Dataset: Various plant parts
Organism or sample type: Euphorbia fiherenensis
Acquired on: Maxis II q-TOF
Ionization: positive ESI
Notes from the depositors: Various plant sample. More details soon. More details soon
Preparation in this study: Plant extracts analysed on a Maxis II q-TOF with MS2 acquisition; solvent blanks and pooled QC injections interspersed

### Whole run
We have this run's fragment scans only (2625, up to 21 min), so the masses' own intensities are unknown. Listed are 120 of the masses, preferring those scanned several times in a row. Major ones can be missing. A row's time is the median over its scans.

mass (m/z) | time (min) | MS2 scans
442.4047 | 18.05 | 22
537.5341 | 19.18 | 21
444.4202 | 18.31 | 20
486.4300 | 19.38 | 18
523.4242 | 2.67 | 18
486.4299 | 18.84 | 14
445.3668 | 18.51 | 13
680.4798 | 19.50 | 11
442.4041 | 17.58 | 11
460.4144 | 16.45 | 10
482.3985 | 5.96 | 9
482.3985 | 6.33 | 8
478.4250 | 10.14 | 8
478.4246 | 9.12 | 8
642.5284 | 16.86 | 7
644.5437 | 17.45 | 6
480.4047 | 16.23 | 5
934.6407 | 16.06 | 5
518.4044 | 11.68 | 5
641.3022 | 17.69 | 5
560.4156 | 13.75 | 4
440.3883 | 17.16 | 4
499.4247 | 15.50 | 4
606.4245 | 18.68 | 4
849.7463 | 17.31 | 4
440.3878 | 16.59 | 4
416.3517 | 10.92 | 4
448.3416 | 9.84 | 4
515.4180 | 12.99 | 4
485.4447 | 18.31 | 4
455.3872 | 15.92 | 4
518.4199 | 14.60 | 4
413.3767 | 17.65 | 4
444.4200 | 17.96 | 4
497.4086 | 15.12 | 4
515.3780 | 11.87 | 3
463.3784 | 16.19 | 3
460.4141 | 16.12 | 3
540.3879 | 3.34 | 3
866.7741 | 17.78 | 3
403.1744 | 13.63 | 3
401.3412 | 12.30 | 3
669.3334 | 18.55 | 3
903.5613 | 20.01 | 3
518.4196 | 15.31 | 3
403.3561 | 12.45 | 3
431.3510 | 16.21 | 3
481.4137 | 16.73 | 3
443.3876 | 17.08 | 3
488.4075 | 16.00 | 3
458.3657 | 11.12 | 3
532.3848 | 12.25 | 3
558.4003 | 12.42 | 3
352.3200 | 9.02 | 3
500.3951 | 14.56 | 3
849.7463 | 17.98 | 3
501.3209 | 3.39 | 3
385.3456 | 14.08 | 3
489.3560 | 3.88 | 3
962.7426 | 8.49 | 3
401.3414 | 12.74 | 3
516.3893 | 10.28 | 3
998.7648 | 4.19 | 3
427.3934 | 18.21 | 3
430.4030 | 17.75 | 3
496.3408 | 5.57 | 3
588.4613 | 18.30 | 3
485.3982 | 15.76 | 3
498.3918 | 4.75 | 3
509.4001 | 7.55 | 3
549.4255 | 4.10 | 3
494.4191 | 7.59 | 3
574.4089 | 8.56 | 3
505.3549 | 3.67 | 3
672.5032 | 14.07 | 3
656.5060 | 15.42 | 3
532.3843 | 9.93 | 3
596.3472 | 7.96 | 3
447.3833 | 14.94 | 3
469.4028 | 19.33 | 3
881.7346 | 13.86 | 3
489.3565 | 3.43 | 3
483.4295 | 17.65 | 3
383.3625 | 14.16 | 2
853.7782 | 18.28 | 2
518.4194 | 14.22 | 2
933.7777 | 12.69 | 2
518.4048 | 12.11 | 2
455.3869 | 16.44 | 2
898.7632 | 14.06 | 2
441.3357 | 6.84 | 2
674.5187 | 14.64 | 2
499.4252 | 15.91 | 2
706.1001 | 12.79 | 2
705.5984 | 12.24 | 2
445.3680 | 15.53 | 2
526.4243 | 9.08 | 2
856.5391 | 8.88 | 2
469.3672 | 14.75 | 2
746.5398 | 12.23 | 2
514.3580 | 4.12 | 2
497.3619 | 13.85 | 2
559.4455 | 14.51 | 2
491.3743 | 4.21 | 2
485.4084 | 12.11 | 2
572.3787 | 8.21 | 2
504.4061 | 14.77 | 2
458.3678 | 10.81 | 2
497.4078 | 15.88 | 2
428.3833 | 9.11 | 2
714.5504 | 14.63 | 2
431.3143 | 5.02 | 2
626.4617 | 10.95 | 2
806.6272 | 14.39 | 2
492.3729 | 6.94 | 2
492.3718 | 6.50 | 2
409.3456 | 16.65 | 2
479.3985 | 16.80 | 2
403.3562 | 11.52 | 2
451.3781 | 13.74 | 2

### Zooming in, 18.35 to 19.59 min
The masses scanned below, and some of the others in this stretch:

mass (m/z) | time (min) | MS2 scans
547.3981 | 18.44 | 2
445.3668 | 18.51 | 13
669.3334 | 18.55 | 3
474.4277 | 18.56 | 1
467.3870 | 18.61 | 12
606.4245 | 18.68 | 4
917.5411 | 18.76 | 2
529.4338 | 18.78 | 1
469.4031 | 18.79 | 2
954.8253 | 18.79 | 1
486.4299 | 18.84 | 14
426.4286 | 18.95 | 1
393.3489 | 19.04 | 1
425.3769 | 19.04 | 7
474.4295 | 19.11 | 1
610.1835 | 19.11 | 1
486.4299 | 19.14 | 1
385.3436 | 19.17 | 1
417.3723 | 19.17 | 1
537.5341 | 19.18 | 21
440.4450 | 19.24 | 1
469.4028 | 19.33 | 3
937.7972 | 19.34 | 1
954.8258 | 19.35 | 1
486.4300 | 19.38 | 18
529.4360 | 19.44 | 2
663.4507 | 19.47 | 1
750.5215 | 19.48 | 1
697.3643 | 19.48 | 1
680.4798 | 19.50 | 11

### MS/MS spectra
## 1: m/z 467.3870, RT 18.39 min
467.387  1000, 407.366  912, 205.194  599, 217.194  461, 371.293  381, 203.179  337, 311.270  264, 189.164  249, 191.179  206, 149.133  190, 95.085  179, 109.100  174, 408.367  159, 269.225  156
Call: The ion is C32H51O2+. Class: Prenol lipids.
Peaks:
- 467.387 = C32H51O2+ (precursor)
- 407.366 = C30H47+ loss of C2H4O2
- 371.293 = C25H39O2+ loss of C7H12
- 311.270 = C23H35+
- 269.225 = C20H29+
- 217.194 = C16H25+
- 205.194 = C15H25+
- 109.100 = C8H13+
- 95.085 = C7H11+

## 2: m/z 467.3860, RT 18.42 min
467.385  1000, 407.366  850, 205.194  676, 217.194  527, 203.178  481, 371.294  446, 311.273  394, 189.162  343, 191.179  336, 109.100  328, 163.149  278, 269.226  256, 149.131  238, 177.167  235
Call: The ion is C32H51O2+. Class: Prenol lipids.
Peaks:
- 467.385 = C32H51O2+ (precursor)
- 407.366 = C30H47+ loss of C2H4O2
- 371.294 = C25H39O2+ loss of C7H12
- 311.273 = C23H35+
- 269.226 = C20H29+
- 217.194 = C16H25+
- 205.194 = C15H25+
- 109.100 = C8H13+

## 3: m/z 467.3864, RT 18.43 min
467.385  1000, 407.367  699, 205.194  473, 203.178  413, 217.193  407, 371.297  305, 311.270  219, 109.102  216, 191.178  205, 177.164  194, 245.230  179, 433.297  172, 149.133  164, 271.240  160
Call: The ion is C32H51O2+. Class: Prenol lipids.
Peaks:
- 467.385 = C32H51O2+ (precursor)
- 407.367 = C30H47+ loss of C2H4O2
- 371.297 = C25H39O2+ loss of C7H12
- 311.270 = C23H35+
- 271.240 = C20H31+
- 217.193 = C16H25+
- 205.194 = C15H25+
- 109.102 = C8H13+

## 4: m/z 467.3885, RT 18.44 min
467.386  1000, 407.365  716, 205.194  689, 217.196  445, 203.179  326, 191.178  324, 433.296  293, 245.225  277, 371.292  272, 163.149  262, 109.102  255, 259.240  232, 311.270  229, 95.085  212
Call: The ion is C32H51O2+. Class: Prenol lipids.
Peaks:
- 467.386 = C32H51O2+ (precursor)
- 407.365 = C30H47+ loss of C2H4O2
- 371.292 = C25H39O2+ loss of C7H12
- 311.270 = C23H35+
- 259.240 = C19H31+
- 245.225 = C18H29+
- 217.196 = C16H25+
- 205.194 = C15H25+
- 109.102 = C8H13+
- 95.085 = C7H11+

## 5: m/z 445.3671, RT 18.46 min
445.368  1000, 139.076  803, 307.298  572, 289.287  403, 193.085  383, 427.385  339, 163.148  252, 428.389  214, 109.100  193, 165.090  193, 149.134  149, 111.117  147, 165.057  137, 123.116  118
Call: The ion is C29H49O3+.
Peaks:
- 445.368 = C29H49O3+ (precursor)
- 307.298 = C21H39O+
- 289.287 = C21H37+
- 193.085 = C11H13O3+
- 165.090 = C10H13O2+
- 139.076 = C8H11O2+
- 111.117 = C8H15+
- 109.100 = C8H13+

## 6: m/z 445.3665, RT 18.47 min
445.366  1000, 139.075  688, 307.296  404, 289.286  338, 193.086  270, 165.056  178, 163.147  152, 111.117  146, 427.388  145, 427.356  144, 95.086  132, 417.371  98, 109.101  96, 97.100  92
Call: The ion is C29H49O3+.
Peaks:
- 445.366 = C29H49O3+ (precursor)
- 427.356 = C29H47O2+ loss of H2O
- 417.371 = C28H49O2+ loss of CO
- 307.296 = C21H39O+
- 289.286 = C21H37+
- 193.086 = C11H13O3+
- 165.056 = C9H9O3+
- 139.075 = C8H11O2+
- 111.117 = C8H15+
- 109.101 = C8H13+
- 97.100 = C7H13+
- 95.086 = C7H11+

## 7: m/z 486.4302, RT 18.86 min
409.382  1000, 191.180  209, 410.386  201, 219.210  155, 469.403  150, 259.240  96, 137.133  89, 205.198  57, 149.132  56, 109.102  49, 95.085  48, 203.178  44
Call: The ion is C32H56NO2+. Class: Prenol lipids.
Peaks:
- 469.403 = C32H53O2+ loss of NH3
- 409.382 = C30H49+ loss of C2H7NO2
- 259.240 = C19H31+
- 219.210 = C16H27+
- 137.133 = C10H17+
- 109.102 = C8H13+
- 95.085 = C7H11+

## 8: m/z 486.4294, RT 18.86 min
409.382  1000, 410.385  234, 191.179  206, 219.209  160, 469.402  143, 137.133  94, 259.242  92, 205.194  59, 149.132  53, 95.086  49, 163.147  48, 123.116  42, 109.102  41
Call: Ion C32H56NO2+, likely [M+NH4]+ of C32H52O2; structure open. Class: Prenol lipids.
Structure candidates for C32H52O2 [M+NH4]+, most likely first:
- lupeol acetate, C=C(C)C1CCC2(C)CCC3(C)C(CCC4C5(C)CCC(OC(C)=O)C(C)(C)C5CCC43C)C12, p=0.19
- taraxasterol acetate, C=C1CCC2(C)CCC3(C)C(CCC4C5(C)CCC(OC(C)=O)C(C)(C)C5CCC43C)C2C1C, p=0.12
- Germanicol acetate, CC(=O)OC1CCC2(C)C(CCC3(C)C2CCC2C4=CC(C)(C)CCC4(C)CCC23C)C1(C)C, p=0.09
- other, p=0.60
Peaks:
- 469.402 = C32H53O2+ loss of NH3
- 409.382 = C30H49+ loss of C2H7NO2
- 259.242 = C19H31+
- 219.209 = C16H27+
- 205.194 = C15H25+
- 137.133 = C10H17+
- 109.102 = C8H13+
- 95.086 = C7H11+

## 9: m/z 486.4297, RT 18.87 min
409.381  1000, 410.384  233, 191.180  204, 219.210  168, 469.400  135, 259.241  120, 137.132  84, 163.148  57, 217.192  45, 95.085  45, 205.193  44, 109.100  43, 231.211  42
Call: Ion C32H56NO2+, likely [M+NH4]+ of C32H52O2; structure open. Class: Prenol lipids.
Structure candidates for C32H52O2 [M+NH4]+, most likely first:
- lupeol acetate, C=C(C)C1CCC2(C)CCC3(C)C(CCC4C5(C)CCC(OC(C)=O)C(C)(C)C5CCC43C)C12, p=0.19
- taraxasterol acetate, C=C1CCC2(C)CCC3(C)C(CCC4C5(C)CCC(OC(C)=O)C(C)(C)C5CCC43C)C2C1C, p=0.12
- Germanicol acetate, CC(=O)OC1CCC2(C)C(CCC3(C)C2CCC2C4=CC(C)(C)CCC4(C)CCC23C)C1(C)C, p=0.09
- other, p=0.60
Peaks:
- 469.400 = C32H53O2+ loss of NH3
- 409.381 = C30H49+ loss of C2H7NO2
- 259.241 = C19H31+
- 231.211 = C17H27+
- 219.210 = C16H27+
- 217.192 = C16H25+
- 205.193 = C15H25+
- 137.132 = C10H17+
- 109.100 = C8H13+
- 95.085 = C7H11+

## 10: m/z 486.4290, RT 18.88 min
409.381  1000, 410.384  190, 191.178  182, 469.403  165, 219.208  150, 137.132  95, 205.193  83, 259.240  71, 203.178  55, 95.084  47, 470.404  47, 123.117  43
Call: Ion C32H56NO2+, likely [M+NH4]+ of C32H52O2; structure open. Class: Prenol lipids.
Structure candidates for C32H52O2 [M+NH4]+, most likely first:
- lupeol acetate, C=C(C)C1CCC2(C)CCC3(C)C(CCC4C5(C)CCC(OC(C)=O)C(C)(C)C5CCC43C)C12, p=0.19
- taraxasterol acetate, C=C1CCC2(C)CCC3(C)C(CCC4C5(C)CCC(OC(C)=O)C(C)(C)C5CCC43C)C2C1C, p=0.12
- Germanicol acetate, CC(=O)OC1CCC2(C)C(CCC3(C)C2CCC2C4=CC(C)(C)CCC4(C)CCC23C)C1(C)C, p=0.09
- other, p=0.60
Peaks:
- 469.403 = C32H53O2+ loss of NH3
- 409.381 = C30H49+ loss of C2H7NO2
- 259.240 = C19H31+
- 219.208 = C16H27+
- 205.193 = C15H25+
- 137.132 = C10H17+
- 95.084 = C7H11+

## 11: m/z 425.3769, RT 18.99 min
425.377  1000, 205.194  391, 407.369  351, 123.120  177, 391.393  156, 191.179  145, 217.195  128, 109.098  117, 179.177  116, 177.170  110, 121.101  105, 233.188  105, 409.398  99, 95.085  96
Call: The ion is C30H49O+. Class: Prenol lipids.
Peaks:
- 425.377 = C30H49O+ (precursor)
- 407.369 = C30H47+ loss of H2O
- 233.188 = C16H25O+
- 217.195 = C16H25+
- 205.194 = C15H25+
- 95.085 = C7H11+

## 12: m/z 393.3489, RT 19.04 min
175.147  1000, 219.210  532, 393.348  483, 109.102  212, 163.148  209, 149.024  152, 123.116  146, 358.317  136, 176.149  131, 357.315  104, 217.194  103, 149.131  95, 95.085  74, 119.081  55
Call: Ion formula probably C29H45+. This scan alone may not settle the call.
Peaks:
- 393.348 = C29H45+ (precursor)
- 219.210 = C16H27+
- 217.194 = C16H25+
- 175.147 = C13H19+
- 109.102 = C8H13+
- 95.085 = C7H11+

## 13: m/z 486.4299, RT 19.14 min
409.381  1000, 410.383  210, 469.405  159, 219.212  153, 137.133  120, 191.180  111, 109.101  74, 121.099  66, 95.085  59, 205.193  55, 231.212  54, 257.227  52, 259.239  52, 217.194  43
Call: Ion C32H56NO2+, likely [M+NH4]+ of C32H52O2; structure open. Class: Prenol lipids.
Structure candidates for C32H52O2 [M+NH4]+, most likely first:
- lupeol acetate, C=C(C)C1CCC2(C)CCC3(C)C(CCC4C5(C)CCC(OC(C)=O)C(C)(C)C5CCC43C)C12, p=0.19
- taraxasterol acetate, C=C1CCC2(C)CCC3(C)C(CCC4C5(C)CCC(OC(C)=O)C(C)(C)C5CCC43C)C2C1C, p=0.12
- Germanicol acetate, CC(=O)OC1CCC2(C)C(CCC3(C)C2CCC2C4=CC(C)(C)CCC4(C)CCC23C)C1(C)C, p=0.09
- other, p=0.60
Peaks:
- 469.405 = C32H53O2+ loss of NH3
- 409.381 = C30H49+ loss of C2H7NO2
- 259.239 = C19H31+
- 257.227 = C19H29+
- 231.212 = C17H27+
- 219.212 = C16H27+
- 217.194 = C16H25+
- 205.193 = C15H25+
- 137.133 = C10H17+
- 109.101 = C8H13+
- 95.085 = C7H11+

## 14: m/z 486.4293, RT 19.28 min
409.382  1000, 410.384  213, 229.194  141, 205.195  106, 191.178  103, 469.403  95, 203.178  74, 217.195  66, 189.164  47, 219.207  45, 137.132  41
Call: Ion C32H56NO2+, likely [M+NH4]+ of C32H52O2; structure open. Class: Prenol lipids.
Structure candidates for C32H52O2 [M+NH4]+, most likely first:
- lupeol acetate, C=C(C)C1CCC2(C)CCC3(C)C(CCC4C5(C)CCC(OC(C)=O)C(C)(C)C5CCC43C)C12, p=0.19
- taraxasterol acetate, C=C1CCC2(C)CCC3(C)C(CCC4C5(C)CCC(OC(C)=O)C(C)(C)C5CCC43C)C2C1C, p=0.12
- Germanicol acetate, CC(=O)OC1CCC2(C)C(CCC3(C)C2CCC2C4=CC(C)(C)CCC4(C)CCC23C)C1(C)C, p=0.09
- other, p=0.60
Peaks:
- 469.403 = C32H53O2+ loss of NH3
- 409.382 = C30H49+ loss of C2H7NO2
- 229.194 = C17H25+
- 217.195 = C16H25+
- 205.195 = C15H25+
- 137.132 = C10H17+

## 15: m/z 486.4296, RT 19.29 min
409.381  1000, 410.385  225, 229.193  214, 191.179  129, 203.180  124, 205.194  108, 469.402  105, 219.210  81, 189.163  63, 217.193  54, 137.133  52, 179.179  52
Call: Ion C32H56NO2+, likely [M+NH4]+ of C32H52O2; structure open. Class: Prenol lipids.
Structure candidates for C32H52O2 [M+NH4]+, most likely first:
- lupeol acetate, C=C(C)C1CCC2(C)CCC3(C)C(CCC4C5(C)CCC(OC(C)=O)C(C)(C)C5CCC43C)C12, p=0.19
- taraxasterol acetate, C=C1CCC2(C)CCC3(C)C(CCC4C5(C)CCC(OC(C)=O)C(C)(C)C5CCC43C)C2C1C, p=0.12
- Germanicol acetate, CC(=O)OC1CCC2(C)C(CCC3(C)C2CCC2C4=CC(C)(C)CCC4(C)CCC23C)C1(C)C, p=0.09
- other, p=0.60
Peaks:
- 469.402 = C32H53O2+ loss of NH3
- 409.381 = C30H49+ loss of C2H7NO2
- 229.193 = C17H25+
- 219.210 = C16H27+
- 217.193 = C16H25+
- 205.194 = C15H25+
- 179.179 = C13H23+
- 137.133 = C10H17+

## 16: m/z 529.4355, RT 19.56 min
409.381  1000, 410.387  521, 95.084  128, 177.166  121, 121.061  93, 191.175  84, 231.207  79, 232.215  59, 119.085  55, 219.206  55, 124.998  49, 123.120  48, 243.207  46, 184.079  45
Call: Ion formula probably C33H57N2O3+.
Peaks:
- 243.207 = C13H27N2O2+
- 231.207 = C12H27N2O2+
- 219.206 = C11H27N2O2+
- 124.998 = C4HN2O3+
- 121.061 = C3H9N2O3+
- 119.085 = C9H11+
- 95.084 = C7H11+

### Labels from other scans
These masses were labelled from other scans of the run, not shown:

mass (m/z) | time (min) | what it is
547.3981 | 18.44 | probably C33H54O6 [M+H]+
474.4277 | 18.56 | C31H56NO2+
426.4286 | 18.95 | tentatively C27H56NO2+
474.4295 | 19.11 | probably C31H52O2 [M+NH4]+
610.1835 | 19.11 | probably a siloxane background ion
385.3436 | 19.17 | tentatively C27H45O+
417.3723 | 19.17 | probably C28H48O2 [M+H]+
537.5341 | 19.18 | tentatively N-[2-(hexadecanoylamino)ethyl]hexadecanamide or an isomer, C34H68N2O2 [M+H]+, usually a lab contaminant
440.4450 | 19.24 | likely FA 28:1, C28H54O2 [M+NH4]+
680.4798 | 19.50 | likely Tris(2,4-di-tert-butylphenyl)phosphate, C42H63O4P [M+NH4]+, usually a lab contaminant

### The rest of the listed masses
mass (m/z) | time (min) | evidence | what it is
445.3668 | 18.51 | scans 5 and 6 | C29H49O3+
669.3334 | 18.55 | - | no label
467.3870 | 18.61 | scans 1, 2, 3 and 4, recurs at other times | C32H51O2+ (perhaps background, or a peak's tail)
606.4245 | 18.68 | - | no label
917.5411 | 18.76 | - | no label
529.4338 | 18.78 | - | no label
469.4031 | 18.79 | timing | probably [M+H]+ of the molecule that gives 486.4299 (C32H52O2)
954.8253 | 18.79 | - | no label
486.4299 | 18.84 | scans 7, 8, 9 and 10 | probably C32H52O2 [M+NH4]+
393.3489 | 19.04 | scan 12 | tentatively C29H45+
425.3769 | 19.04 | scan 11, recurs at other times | C30H49O+ (perhaps background, or a peak's tail)
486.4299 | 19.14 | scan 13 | probably C32H52O2 [M+NH4]+
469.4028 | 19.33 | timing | probably [M+H]+ of the molecule that gives 486.4300 (C32H52O2)
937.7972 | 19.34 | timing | probably [2M+H]+ of the molecule that gives 486.4300 (C32H52O2)
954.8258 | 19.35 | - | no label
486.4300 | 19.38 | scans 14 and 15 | probably C32H52O2 [M+NH4]+
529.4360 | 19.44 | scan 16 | tentatively C33H57N2O3+
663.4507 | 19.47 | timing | probably [M+H]+ of the molecule that gives 680.4798 (likely Tris(2,4-di-tert-butylphenyl)phosphate), usually a lab contaminant
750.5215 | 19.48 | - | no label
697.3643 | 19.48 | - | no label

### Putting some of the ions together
- At 18.84 min, 2 masses probably come from one molecule, C32H52O2: 486.4299 [M+NH4]+ and 469.4031 [M+H]+.
- At 19.38 min, 3 masses probably come from one molecule, C32H52O2: 486.4300 [M+NH4]+, 469.4028 [M+H]+ and 937.7972 [2M+H]+.
- At 19.50 min, 2 masses probably come from one molecule, likely Tris(2,4-di-tert-butylphenyl)phosphate (C42H63O4P), usually a lab contaminant: 680.4798 [M+NH4]+ and 663.4507 [M+H]+.